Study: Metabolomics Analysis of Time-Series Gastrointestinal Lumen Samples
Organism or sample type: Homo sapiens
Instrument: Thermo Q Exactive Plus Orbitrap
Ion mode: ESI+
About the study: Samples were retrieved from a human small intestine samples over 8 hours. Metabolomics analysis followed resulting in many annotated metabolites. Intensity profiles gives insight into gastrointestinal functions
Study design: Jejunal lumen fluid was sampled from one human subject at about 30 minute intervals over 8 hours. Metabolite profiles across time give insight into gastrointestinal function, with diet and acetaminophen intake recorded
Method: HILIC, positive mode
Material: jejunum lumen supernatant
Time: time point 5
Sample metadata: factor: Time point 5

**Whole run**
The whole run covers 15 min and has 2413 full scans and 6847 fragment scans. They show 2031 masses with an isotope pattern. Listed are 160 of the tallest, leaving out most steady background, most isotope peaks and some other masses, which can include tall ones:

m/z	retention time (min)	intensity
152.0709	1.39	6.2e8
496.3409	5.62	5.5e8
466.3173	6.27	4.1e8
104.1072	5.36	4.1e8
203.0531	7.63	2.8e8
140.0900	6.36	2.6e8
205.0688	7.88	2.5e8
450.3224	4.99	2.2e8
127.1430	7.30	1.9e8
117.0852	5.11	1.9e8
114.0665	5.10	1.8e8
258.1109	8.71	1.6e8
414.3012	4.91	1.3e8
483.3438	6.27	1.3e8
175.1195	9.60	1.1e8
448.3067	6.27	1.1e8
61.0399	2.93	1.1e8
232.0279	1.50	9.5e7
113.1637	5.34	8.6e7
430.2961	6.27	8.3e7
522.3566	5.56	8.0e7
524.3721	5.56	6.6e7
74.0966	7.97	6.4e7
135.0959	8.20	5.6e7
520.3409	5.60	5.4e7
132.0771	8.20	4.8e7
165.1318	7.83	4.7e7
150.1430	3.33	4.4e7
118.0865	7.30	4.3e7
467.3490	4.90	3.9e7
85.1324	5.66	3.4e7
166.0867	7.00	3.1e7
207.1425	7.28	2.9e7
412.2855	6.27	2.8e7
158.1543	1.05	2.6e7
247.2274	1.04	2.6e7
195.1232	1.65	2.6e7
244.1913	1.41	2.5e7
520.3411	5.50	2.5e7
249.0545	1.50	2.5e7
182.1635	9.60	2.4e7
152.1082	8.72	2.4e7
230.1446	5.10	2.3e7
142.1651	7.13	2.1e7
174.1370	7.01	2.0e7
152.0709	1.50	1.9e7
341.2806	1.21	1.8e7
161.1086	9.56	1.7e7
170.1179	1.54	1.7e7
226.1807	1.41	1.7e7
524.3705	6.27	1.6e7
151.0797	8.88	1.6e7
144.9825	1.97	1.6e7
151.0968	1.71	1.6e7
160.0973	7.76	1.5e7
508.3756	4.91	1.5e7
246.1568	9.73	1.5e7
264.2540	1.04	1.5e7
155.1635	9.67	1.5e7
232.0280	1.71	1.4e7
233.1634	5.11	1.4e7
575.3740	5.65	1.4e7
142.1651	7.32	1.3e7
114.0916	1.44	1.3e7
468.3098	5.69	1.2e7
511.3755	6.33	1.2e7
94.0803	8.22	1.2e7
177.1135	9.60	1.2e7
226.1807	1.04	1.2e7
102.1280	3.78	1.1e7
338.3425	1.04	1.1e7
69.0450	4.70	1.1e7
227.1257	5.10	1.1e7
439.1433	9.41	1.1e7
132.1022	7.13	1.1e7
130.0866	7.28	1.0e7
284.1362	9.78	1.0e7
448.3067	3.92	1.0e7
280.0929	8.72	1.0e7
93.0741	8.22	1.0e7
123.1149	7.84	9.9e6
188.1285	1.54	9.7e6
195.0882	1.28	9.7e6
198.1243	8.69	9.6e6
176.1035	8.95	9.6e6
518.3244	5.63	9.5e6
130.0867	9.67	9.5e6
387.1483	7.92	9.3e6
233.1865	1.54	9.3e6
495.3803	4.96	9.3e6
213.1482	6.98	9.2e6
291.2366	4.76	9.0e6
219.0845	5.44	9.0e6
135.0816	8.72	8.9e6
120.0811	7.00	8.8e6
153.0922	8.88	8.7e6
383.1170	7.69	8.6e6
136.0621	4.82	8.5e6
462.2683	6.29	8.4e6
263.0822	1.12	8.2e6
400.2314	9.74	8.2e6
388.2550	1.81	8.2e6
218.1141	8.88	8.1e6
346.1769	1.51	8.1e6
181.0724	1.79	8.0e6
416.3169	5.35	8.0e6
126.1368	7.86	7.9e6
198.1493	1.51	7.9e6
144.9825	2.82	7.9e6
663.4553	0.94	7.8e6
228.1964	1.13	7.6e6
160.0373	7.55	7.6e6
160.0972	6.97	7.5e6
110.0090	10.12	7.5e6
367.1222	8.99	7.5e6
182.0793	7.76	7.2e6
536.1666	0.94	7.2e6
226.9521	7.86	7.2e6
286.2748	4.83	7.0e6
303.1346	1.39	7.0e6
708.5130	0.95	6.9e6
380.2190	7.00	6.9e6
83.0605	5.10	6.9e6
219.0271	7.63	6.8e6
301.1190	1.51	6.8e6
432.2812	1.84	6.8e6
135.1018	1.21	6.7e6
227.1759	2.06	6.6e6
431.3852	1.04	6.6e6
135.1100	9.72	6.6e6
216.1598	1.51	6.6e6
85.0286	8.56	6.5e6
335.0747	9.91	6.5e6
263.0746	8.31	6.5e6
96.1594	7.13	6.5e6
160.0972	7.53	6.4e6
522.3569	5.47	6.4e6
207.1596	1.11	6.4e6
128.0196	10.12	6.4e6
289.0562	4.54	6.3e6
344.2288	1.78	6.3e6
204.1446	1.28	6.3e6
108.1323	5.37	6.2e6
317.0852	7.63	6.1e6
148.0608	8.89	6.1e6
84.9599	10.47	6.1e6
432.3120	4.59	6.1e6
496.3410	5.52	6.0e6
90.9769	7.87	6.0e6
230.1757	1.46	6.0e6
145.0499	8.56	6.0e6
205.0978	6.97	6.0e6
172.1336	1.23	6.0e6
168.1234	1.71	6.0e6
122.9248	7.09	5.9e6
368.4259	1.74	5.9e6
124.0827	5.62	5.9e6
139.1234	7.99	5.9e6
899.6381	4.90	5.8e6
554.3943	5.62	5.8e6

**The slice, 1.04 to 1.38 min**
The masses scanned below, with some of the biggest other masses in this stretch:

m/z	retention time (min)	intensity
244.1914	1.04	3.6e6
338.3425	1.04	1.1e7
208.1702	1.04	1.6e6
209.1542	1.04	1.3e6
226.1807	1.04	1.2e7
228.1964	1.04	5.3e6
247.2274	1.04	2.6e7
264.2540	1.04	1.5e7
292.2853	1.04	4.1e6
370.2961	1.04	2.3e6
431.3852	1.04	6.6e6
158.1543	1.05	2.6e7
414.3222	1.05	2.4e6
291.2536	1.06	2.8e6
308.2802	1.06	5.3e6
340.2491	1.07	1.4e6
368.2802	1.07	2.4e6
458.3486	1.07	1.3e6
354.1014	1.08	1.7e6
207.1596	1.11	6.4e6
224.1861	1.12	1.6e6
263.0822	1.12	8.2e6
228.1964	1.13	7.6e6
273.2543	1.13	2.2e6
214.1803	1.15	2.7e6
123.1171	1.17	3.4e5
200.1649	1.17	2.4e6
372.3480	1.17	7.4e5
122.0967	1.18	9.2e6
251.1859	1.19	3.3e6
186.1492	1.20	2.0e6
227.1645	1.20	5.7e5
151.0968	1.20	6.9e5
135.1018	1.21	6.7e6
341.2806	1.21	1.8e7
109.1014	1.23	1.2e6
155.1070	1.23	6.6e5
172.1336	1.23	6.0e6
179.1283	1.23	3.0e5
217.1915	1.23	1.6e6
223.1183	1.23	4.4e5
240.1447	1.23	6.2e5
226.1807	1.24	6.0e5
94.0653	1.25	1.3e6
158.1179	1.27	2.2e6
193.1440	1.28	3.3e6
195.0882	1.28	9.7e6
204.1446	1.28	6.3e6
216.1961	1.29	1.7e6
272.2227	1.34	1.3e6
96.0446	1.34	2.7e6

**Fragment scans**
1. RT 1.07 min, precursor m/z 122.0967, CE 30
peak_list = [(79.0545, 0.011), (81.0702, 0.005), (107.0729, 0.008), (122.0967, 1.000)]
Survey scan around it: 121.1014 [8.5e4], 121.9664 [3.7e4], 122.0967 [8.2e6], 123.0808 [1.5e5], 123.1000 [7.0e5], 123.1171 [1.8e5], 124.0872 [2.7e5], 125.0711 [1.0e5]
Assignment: Composition C8H12N+; not identified further.
Fragment ions: 79.0545: C6H7+ (loss of C2H5N); 81.0702: C6H9+ (loss of C2H3N); 107.0729: C7H9N+•; 122.0967: precursor

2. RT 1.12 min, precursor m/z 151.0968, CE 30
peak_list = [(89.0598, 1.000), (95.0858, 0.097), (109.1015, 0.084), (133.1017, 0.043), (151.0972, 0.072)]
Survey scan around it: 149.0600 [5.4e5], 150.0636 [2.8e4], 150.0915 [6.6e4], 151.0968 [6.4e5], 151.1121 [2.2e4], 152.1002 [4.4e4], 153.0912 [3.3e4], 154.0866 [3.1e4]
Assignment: Composition C6H15O4+; not identified further. Likely class: Organooxygen compounds. Possibly formed in the source.
Fragment ions: 89.0598: C4H9O2+ (loss of C2H6O2); 151.0972: precursor

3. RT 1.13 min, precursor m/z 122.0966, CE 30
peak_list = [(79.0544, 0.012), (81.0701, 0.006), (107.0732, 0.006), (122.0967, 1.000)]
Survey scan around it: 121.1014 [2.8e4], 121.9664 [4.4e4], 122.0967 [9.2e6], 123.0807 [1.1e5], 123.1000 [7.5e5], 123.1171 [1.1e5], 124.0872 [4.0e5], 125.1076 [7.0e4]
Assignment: Composition C8H12N+; not identified further.
Fragment ions: 79.0544: C6H7+ (loss of C2H5N); 81.0701: C6H9+ (loss of C2H3N); 107.0732: C7H9N+•; 122.0967: precursor

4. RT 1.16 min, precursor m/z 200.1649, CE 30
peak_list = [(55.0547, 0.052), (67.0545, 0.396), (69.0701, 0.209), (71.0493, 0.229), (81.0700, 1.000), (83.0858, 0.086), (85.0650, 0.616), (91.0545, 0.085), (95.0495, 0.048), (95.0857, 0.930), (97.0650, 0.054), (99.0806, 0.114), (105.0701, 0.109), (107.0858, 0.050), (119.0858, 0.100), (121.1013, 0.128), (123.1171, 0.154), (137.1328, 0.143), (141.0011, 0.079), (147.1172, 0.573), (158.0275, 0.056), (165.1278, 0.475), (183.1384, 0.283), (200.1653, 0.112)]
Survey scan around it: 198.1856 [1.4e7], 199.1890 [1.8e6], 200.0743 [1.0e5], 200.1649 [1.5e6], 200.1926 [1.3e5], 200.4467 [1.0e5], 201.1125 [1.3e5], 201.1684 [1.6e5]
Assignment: Composition C11H22NO2+; not identified further.
Fragment ions: 55.0547: C4H7+ (loss of C7H15NO2); 67.0545: C5H7+ (loss of C6H15NO2); 69.0701: C5H9+ (loss of C6H13NO2); 71.0493: C4H7O+ (loss of C7H15NO); 81.0700: C6H9+ (loss of C5H13NO2); 83.0858: C6H11+ (loss of C5H11NO2); 85.0650: C5H9O+ (loss of C6H13NO); 91.0545: C7H7+; 95.0495: C6H7O+; 95.0857: C7H11+ (loss of C4H11NO2); 97.0650: C6H9O+ (loss of C5H13NO); 99.0806: C6H11O+ (loss of C5H11NO); 105.0701: C8H9+; 107.0858: C8H11+; 119.0858: C9H11+; 121.1013: C9H13+; 123.1171: C9H15+ (loss of C2H7NO2); 137.1328: C10H17+ (loss of CH5NO2); 147.1172: C11H15+ (loss of 2 H2O + NH3); 165.1278: C11H17O+ (loss of H2O + NH3); 183.1384: C11H19O2+ (loss of NH3); 200.1653: precursor

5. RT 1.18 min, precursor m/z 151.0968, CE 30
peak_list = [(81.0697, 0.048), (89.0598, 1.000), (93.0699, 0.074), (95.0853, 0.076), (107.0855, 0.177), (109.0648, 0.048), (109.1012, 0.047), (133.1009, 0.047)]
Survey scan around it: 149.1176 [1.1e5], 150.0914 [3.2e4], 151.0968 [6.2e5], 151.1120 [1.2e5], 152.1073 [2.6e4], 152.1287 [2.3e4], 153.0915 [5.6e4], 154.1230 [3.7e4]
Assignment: Composition C6H15O4+; not identified further. Possibly formed in the source.
Fragment ions: 89.0598: C4H9O2+ (loss of C2H6O2)

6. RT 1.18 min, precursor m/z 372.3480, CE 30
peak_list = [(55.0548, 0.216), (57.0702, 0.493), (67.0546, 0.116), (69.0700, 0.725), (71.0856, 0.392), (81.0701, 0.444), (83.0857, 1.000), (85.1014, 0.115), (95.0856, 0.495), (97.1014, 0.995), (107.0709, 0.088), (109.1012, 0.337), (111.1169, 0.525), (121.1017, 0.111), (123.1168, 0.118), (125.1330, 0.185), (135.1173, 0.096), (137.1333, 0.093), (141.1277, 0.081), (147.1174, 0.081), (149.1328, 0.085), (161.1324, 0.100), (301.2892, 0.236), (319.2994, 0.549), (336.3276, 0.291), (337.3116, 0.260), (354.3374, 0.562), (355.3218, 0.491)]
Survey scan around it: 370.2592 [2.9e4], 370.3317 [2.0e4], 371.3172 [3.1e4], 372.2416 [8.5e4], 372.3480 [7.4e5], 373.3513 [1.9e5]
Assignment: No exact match. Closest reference: FA 22:1 amide ([M+H]+ 338.3417), shifted by +34.0055 (+H2O2). Ion C22H46NO3+, neutral C22H45NO3. The formula is firmer than the structure.
Fragment ions: 55.0548: C4H7+; 57.0702: C4H9+; 67.0546: C5H7+; 69.0700: C5H9+; 71.0856: C5H11+; 81.0701: C6H9+; 83.0857: C6H11+; 85.1014: C6H13+; 95.0856: C7H11+; 97.1014: C7H13+; 109.1012: C8H13+; 111.1169: C8H15+; 121.1017: C9H13+; 123.1168: C9H15+; 125.1330: C9H17+; 135.1173: C10H15+; 137.1333: C10H17+; 149.1328: C11H17+; 337.3116: C22H41O2+ (loss of H2O + NH3); 355.3218: C22H43O3+ (loss of NH3)

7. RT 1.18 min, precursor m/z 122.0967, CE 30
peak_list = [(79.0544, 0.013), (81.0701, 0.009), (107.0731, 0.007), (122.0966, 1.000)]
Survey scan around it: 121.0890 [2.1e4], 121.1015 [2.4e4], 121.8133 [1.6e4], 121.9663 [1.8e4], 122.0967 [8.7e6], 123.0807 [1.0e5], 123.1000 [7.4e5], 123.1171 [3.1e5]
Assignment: Composition C8H12N+; not identified further.
Fragment ions: 79.0544: C6H7+ (loss of C2H5N); 81.0701: C6H9+ (loss of C2H3N); 107.0731: C7H9N+•; 122.0966: precursor

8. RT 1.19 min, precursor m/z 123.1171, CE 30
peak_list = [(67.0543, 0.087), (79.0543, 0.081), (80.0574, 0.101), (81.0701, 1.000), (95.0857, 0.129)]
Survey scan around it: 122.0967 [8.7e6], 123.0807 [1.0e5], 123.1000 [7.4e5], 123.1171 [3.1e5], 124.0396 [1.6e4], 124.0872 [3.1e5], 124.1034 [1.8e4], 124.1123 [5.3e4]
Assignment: Appears at about the same time as scan 6, whose fragments include this mass, so it may be a piece broken off in the ion source. From this scan alone: Composition C9H15+; not identified further.
Fragment ions: 67.0543: C5H7+ (loss of C4H8); 79.0543: C6H7+ (loss of C3H8); 81.0701: C6H9+ (loss of C3H6); 95.0857: C7H11+ (loss of C2H4)

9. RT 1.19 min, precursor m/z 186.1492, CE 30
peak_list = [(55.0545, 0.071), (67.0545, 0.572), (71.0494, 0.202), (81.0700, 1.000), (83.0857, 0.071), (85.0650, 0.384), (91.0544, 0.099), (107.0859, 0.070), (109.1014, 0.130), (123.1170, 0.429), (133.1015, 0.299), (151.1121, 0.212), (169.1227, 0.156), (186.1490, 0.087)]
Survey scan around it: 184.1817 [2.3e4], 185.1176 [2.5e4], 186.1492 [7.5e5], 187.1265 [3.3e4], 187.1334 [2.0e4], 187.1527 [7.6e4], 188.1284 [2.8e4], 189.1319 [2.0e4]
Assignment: Composition C10H20NO2+; not identified further.
Fragment ions: 55.0545: C4H7+ (loss of C6H13NO2); 67.0545: C5H7+ (loss of C5H13NO2); 71.0494: C4H7O+ (loss of C6H13NO); 81.0700: C6H9+ (loss of C4H11NO2); 83.0857: C6H11+ (loss of C4H9NO2); 85.0650: C5H9O+ (loss of C5H11NO); 91.0544: C7H7+; 107.0859: C8H11+; 109.1014: C8H13+ (loss of C2H7NO2); 123.1170: C9H15+ (loss of CH5NO2); 133.1015: C10H13+ (loss of 2 H2O + NH3); 151.1121: C10H15O+ (loss of H2O + NH3); 169.1227: C10H17O2+ (loss of NH3); 186.1490: precursor

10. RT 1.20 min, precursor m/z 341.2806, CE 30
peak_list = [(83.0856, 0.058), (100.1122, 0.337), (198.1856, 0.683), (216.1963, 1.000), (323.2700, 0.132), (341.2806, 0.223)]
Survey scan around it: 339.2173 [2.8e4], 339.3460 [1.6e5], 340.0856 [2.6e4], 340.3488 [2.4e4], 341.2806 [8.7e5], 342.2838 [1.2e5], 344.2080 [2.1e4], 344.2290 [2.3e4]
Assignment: Putatively CUDA (internal standard) (C19H36N2O3, [M+H]+): C(CCCCCN=C(O)NC1CCCCC1)CCCCCC(=O)O Branching and double-bond position are not determined by this spectrum.
Fragment ions: 83.0856: C6H11+; 100.1122: C6H14N+; 198.1856: C12H24NO+ (loss of C7H13NO2); 216.1963: C12H26NO2+ (loss of C7H11NO); 323.2700: C19H35N2O2+ (loss of H2O); 341.2806: precursor

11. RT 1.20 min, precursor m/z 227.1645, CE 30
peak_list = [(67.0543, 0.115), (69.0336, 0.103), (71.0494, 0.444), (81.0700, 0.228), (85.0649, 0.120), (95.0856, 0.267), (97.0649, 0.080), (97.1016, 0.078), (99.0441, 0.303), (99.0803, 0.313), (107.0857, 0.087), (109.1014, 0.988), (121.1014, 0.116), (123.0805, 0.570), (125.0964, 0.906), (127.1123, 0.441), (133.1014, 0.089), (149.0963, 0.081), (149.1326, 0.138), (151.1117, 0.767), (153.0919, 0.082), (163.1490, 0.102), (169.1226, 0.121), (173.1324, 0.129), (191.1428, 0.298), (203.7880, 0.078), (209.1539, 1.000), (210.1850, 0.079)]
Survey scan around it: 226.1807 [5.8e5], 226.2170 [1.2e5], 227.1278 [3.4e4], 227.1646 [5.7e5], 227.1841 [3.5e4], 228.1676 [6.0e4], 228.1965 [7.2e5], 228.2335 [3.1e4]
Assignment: Composition C13H23O3+; not identified further.
Fragment ions: 67.0543: C5H7+ (loss of C8H16O3); 69.0336: C4H5O+ (loss of C9H18O2); 71.0494: C4H7O+ (loss of C9H16O2); 81.0700: C6H9+ (loss of C7H14O3); 85.0649: C5H9O+ (loss of C8H14O2); 95.0856: C7H11+ (loss of C6H12O3); 97.0649: C6H9O+ (loss of C7H14O2); 97.1016: C7H13+ (loss of C6H10O3); 99.0441: C5H7O2+ (loss of C8H16O); 99.0803: C6H11O+ (loss of C7H12O2); 107.0857: C8H11+ (loss of C5H12O3); 109.1014: C8H13+ (loss of C5H10O3); 121.1014: C9H13+ (loss of C4H10O3); 123.0805: C8H11O+ (loss of C5H12O2); 125.0964: C8H13O+ (loss of C5H10O2); 127.1123: C8H15O+ (loss of C5H8O2); 133.1014: C10H13+; 149.0963: C10H13O+; 149.1326: C11H17+ (loss of C2H6O3); 151.1117: C10H15O+ (loss of C3H8O2); 153.0919: C9H13O2+ (loss of C4H10O); 163.1490: C12H19+ (loss of CH2O2 + H2O); 169.1226: C10H17O2+ (loss of C3H6O); 173.1324: C13H17+ (loss of 3 H2O); 191.1428: C13H19O+ (loss of 2 H2O); 209.1539: C13H21O2+ (loss of H2O)

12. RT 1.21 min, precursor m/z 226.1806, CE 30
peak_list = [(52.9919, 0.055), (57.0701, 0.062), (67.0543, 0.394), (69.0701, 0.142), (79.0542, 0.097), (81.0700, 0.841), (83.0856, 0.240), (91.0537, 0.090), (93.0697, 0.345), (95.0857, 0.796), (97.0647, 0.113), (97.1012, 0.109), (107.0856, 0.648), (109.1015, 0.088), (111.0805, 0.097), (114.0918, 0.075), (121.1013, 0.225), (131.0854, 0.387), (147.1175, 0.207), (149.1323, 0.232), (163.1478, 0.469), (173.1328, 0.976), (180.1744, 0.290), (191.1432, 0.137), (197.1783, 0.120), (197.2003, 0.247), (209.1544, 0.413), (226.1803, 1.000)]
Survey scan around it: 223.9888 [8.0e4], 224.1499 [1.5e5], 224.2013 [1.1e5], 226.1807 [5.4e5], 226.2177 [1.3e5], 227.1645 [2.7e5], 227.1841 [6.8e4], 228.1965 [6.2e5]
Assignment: Composition C13H24NO2+; not identified further.
Fragment ions: 57.0701: C4H9+ (loss of C9H15NO2); 67.0543: C5H7+ (loss of C8H17NO2); 69.0701: C5H9+ (loss of C8H15NO2); 79.0542: C6H7+ (loss of C7H17NO2); 81.0700: C6H9+ (loss of C7H15NO2); 83.0856: C6H11+ (loss of C7H13NO2); 91.0537: C7H7+; 93.0697: C7H9+ (loss of C6H15NO2); 95.0857: C7H11+ (loss of C6H13NO2); 97.0647: C6H9O+ (loss of C7H15NO); 97.1012: C7H13+ (loss of C6H11NO2); 107.0856: C8H11+ (loss of C5H13NO2); 109.1015: C8H13+ (loss of C5H11NO2); 111.0805: C7H11O+ (loss of C6H13NO); 114.0918: C6H12NO+ (loss of C7H12O); 121.1013: C9H13+ (loss of C4H11NO2); 131.0854: C10H11+; 147.1175: C11H15+; 149.1323: C11H17+ (loss of C2H7NO2); 163.1478: C12H19+ (loss of CH5NO2); 173.1328: C13H17+ (loss of 2 H2O + NH3); 180.1744: C12H22N+ (loss of CH2O2); 191.1432: C13H19O+ (loss of H2O + NH3); 209.1544: C13H21O2+ (loss of NH3); 226.1803: precursor

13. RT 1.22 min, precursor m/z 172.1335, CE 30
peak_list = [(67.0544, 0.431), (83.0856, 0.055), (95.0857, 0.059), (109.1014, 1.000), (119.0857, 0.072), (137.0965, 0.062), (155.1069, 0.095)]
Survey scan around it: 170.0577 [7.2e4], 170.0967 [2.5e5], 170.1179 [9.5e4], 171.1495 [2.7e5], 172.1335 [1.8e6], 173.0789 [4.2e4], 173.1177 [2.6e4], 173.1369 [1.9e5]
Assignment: Composition C9H18NO2+; not identified further.
Fragment ions: 67.0544: C5H7+ (loss of C4H11NO2); 83.0856: C6H11+ (loss of C3H7NO2); 95.0857: C7H11+ (loss of C2H7NO2); 109.1014: C8H13+ (loss of CH5NO2); 119.0857: C9H11+ (loss of 2 H2O + NH3); 137.0965: C9H13O+ (loss of H2O + NH3); 155.1069: C9H15O2+ (loss of NH3)

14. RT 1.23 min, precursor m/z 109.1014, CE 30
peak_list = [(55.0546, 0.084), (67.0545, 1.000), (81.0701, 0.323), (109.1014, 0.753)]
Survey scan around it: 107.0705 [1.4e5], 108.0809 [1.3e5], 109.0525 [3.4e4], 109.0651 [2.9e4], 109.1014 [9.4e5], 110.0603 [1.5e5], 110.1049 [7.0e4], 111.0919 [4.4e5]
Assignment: Appears at about the same time as scan 13, whose fragments include this mass, so it may be a piece formed before the scan. Without that clue: Composition C8H13+; not identified further.
Fragment ions: 55.0546: C4H7+ (loss of C4H6); 67.0545: C5H7+ (loss of C3H6); 81.0701: C6H9+ (loss of C2H4); 109.1014: precursor

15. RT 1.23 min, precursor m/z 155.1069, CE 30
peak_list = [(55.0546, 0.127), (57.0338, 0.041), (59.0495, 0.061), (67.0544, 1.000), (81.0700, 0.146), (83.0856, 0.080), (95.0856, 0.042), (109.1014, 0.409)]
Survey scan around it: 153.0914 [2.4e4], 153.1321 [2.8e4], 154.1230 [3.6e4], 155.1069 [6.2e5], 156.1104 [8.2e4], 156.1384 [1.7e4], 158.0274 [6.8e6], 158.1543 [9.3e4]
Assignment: C9H15O2+; most likely C9H14O2 as [M+H]+. No structure assigned.
Fragment ions: 55.0546: C4H7+ (loss of C5H8O2); 57.0338: C3H5O+ (loss of C6H10O); 59.0495: C3H7O+ (loss of C6H8O); 67.0544: C5H7+ (loss of C4H8O2); 81.0700: C6H9+ (loss of C3H6O2); 83.0856: C6H11+ (loss of C3H4O2); 95.0856: C7H11+ (loss of C2H4O2); 109.1014: C8H13+ (loss of CH2O2)

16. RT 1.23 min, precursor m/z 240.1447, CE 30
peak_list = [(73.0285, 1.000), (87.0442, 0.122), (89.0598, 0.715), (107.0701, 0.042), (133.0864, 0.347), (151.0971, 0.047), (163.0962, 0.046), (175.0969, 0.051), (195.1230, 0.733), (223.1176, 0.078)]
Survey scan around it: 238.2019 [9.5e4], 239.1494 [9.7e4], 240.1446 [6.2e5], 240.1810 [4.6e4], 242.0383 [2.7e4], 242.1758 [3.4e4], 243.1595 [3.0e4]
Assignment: Composition C9H22NO6+; not identified further.
Fragment ions: 73.0285: C3H5O2+; 87.0442: C4H7O2+; 89.0598: C4H9O2+ (loss of C5H13NO4); 107.0701: C4H11O3+ (loss of C5H11NO3); 133.0864: C6H13O3+ (loss of C3H9NO3); 151.0971: C6H15O4+ (loss of C3H7NO2); 163.0962: C7H15O4+ (loss of C2H7NO2); 175.0969: C8H15O4+; 195.1230: C8H19O5+ (loss of CH3NO); 223.1176: C9H19O6+ (loss of NH3)

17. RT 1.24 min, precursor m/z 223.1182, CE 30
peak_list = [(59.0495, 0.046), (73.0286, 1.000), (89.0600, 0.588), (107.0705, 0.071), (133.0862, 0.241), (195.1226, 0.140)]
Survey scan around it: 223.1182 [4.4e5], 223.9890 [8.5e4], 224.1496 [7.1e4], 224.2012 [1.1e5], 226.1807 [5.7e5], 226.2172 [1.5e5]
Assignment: [M+H]+ of C9H18O6, probably 2-[2-[2-(2-hydroxyethoxy)ethoxy]ethoxy]ethyl formate, O=COCCOCCOCCOCCO.
Possible structures for C9H18O6 [M+H]+ (probability): 2-[2-[2-(2-hydroxyethoxy)ethoxy]ethoxy]ethyl formate, O=COCCOCCOCCOCCO (76%); other (24%)
Fragment ions: 59.0495: C3H7O+ (loss of C6H12O5); 73.0286: C3H5O2+ (loss of C6H14O4); 89.0600: C4H9O2+ (*CCOCCO); 107.0705: C4H11O3+ (loss of C5H8O3); 133.0862: C6H13O3+ (*CCOCCOCCO); 195.1226: C8H19O5+ (loss of CO)

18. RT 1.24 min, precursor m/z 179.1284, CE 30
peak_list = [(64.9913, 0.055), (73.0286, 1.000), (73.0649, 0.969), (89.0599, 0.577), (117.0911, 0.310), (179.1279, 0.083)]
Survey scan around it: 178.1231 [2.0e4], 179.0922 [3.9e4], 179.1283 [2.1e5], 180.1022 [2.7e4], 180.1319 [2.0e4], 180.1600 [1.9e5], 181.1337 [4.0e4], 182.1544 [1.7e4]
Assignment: [M+H]+ of C8H18O4; best candidate, uncertain: 2-[2-(2-Ethoxyethoxy)ethoxy]ethanol, CCOCCOCCOCCO. Likely class: Organooxygen compounds.
Possible structures for C8H18O4 [M+H]+ (probability): 2-[2-(2-Ethoxyethoxy)ethoxy]ethanol, CCOCCOCCOCCO (60%); other (40%)
Fragment ions: 73.0286: C3H5O2+; 73.0649: C4H9O+ (loss of C4H10O3); 89.0599: C4H9O2+ (loss of C4H10O2); 117.0911: C6H13O2+ (loss of C2H6O2); 179.1279: precursor

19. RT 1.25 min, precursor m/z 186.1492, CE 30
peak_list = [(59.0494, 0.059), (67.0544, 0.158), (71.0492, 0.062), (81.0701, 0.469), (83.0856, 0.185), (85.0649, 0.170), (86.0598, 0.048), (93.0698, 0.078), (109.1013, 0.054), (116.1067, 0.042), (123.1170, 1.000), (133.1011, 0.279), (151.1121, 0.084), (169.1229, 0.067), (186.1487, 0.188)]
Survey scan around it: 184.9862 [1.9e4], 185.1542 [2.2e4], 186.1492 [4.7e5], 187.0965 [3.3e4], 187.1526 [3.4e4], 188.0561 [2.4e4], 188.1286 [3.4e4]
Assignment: Composition C10H20NO2+; not identified further.
Fragment ions: 59.0494: C3H7O+ (loss of C7H13NO); 67.0544: C5H7+ (loss of C5H13NO2); 71.0492: C4H7O+ (loss of C6H13NO); 81.0701: C6H9+ (loss of C4H11NO2); 83.0856: C6H11+ (loss of C4H9NO2); 85.0649: C5H9O+ (loss of C5H11NO); 86.0598: C4H8NO+ (loss of C6H12O); 93.0698: C7H9+; 109.1013: C8H13+ (loss of C2H7NO2); 116.1067: C6H14NO+ (loss of C4H6O); 123.1170: C9H15+ (loss of CH5NO2); 133.1011: C10H13+ (loss of 2 H2O + NH3); 151.1121: C10H15O+ (loss of H2O + NH3); 169.1229: C10H17O2+ (loss of NH3); 186.1487: precursor

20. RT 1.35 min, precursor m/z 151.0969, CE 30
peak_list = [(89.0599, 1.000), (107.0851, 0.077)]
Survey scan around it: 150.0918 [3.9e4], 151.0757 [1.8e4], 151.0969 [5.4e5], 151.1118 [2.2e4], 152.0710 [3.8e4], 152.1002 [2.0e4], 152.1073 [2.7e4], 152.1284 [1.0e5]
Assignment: [M+H]+ of C6H14O4, probably Triethylene glycol, OCCOCCOCCO.
Possible structures for C6H14O4 [M+H]+ (probability): Triethylene glycol, OCCOCCOCCO (76%); other (24%)
Fragment ions: 89.0599: C4H9O2+ (*CCOCCO)

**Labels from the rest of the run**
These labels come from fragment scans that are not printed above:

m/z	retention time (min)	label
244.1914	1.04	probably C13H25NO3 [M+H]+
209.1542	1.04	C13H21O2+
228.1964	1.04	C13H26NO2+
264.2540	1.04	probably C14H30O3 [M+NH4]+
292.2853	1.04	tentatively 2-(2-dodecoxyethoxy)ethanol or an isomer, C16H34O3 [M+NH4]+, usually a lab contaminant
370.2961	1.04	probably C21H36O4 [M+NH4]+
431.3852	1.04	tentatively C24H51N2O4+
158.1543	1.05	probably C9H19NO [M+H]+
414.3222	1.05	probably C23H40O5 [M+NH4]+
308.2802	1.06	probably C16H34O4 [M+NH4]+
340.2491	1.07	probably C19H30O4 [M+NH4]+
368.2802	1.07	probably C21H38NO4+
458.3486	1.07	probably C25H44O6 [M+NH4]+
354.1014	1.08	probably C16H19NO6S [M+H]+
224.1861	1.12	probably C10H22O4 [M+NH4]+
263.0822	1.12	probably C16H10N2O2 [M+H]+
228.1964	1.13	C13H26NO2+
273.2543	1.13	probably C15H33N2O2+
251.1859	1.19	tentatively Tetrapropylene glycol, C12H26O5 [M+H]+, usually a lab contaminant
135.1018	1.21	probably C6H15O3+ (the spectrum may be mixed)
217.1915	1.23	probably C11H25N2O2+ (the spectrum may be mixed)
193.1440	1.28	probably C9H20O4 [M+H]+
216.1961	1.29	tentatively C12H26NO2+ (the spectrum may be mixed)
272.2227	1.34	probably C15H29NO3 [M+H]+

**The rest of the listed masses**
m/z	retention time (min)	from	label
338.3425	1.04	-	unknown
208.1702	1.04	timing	probably [M+H-2H2O]+ of the molecule that gives 244.1914 (C13H25NO3)
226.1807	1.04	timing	probably [M+H-H2O]+ of the molecule that gives 244.1914 (C13H25NO3)
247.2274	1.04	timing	probably [M+H]+ of the molecule that gives 264.2540 (C14H30O3)
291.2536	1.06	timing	probably [M+H]+ of the molecule that gives 308.2802 (C16H34O4)
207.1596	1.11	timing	probably [M+H]+ of the molecule that gives 224.1861 (C10H22O4)
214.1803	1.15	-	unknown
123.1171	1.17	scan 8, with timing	C9H15+, probably an in-source fragment of the molecule that gives 372.3480 (C22H45NO3)
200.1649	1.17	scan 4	C11H22NO2+
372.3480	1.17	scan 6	probably C22H45NO3 [M+H]+
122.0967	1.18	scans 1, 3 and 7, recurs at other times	C8H12N+ (perhaps background, or a peak's tail)
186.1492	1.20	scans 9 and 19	C10H20NO2+
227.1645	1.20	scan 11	C13H23O3+
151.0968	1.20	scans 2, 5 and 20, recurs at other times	likely Triethylene glycol, C6H14O4 [M+H]+, usually a lab contaminant (perhaps background, or a peak's tail)
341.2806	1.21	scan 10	putatively CUDA (internal standard) or an isomer, C19H36N2O3 [M+H]+, often an added standard
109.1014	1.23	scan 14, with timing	C8H13+, probably an in-source fragment of the molecule that gives 172.1336 (C9H18NO2+)
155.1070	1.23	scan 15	probably C9H14O2 [M+H]+
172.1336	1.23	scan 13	C9H18NO2+
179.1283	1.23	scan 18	tentatively 2-[2-(2-Ethoxyethoxy)ethoxy]ethanol, C8H18O4 [M+H]+, usually a lab contaminant
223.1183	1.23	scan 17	likely 2-[2-[2-(2-hydroxyethoxy)ethoxy]ethoxy]ethyl formate, C9H18O6 [M+H]+, usually a lab contaminant
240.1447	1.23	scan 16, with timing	probably [M+NH4]+ of the molecule that gives 223.1183 (C9H18O6), usually a lab contaminant
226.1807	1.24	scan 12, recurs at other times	C13H24NO2+ (perhaps background, or a peak's tail)
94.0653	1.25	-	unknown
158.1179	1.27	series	probably an ethoxylated polymer, one of a series with steps of C2H4O
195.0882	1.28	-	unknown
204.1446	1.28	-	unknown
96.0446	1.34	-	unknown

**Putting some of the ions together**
- At 1.04 min, 3 masses probably come from one molecule, C13H25NO3: 244.1914 [M+H]+, 226.1807 [M+H-H2O]+ and 208.1702 [M+H-2H2O]+.
- At 1.04 min, 2 masses probably come from one molecule, C14H30O3: 264.2540 [M+NH4]+ and 247.2274 [M+H]+.
- At 1.06 min, 2 masses probably come from one molecule, C16H34O4: 308.2802 [M+NH4]+ and 291.2536 [M+H]+.
- At 1.12 min, 2 masses probably come from one molecule, C10H22O4: 224.1861 [M+NH4]+ and 207.1596 [M+H]+.
- At 1.17 min, 2 masses probably come from one molecule, C22H45NO3: 372.3480 [M+H]+ and 123.1171 fragment.
- At 1.23 min, 2 masses probably come from one molecule, likely 2-[2-[2-(2-hydroxyethoxy)ethoxy]ethoxy]ethyl formate (C9H18O6), usually a lab contaminant: 223.1183 [M+H]+ and 240.1447 [M+NH4]+.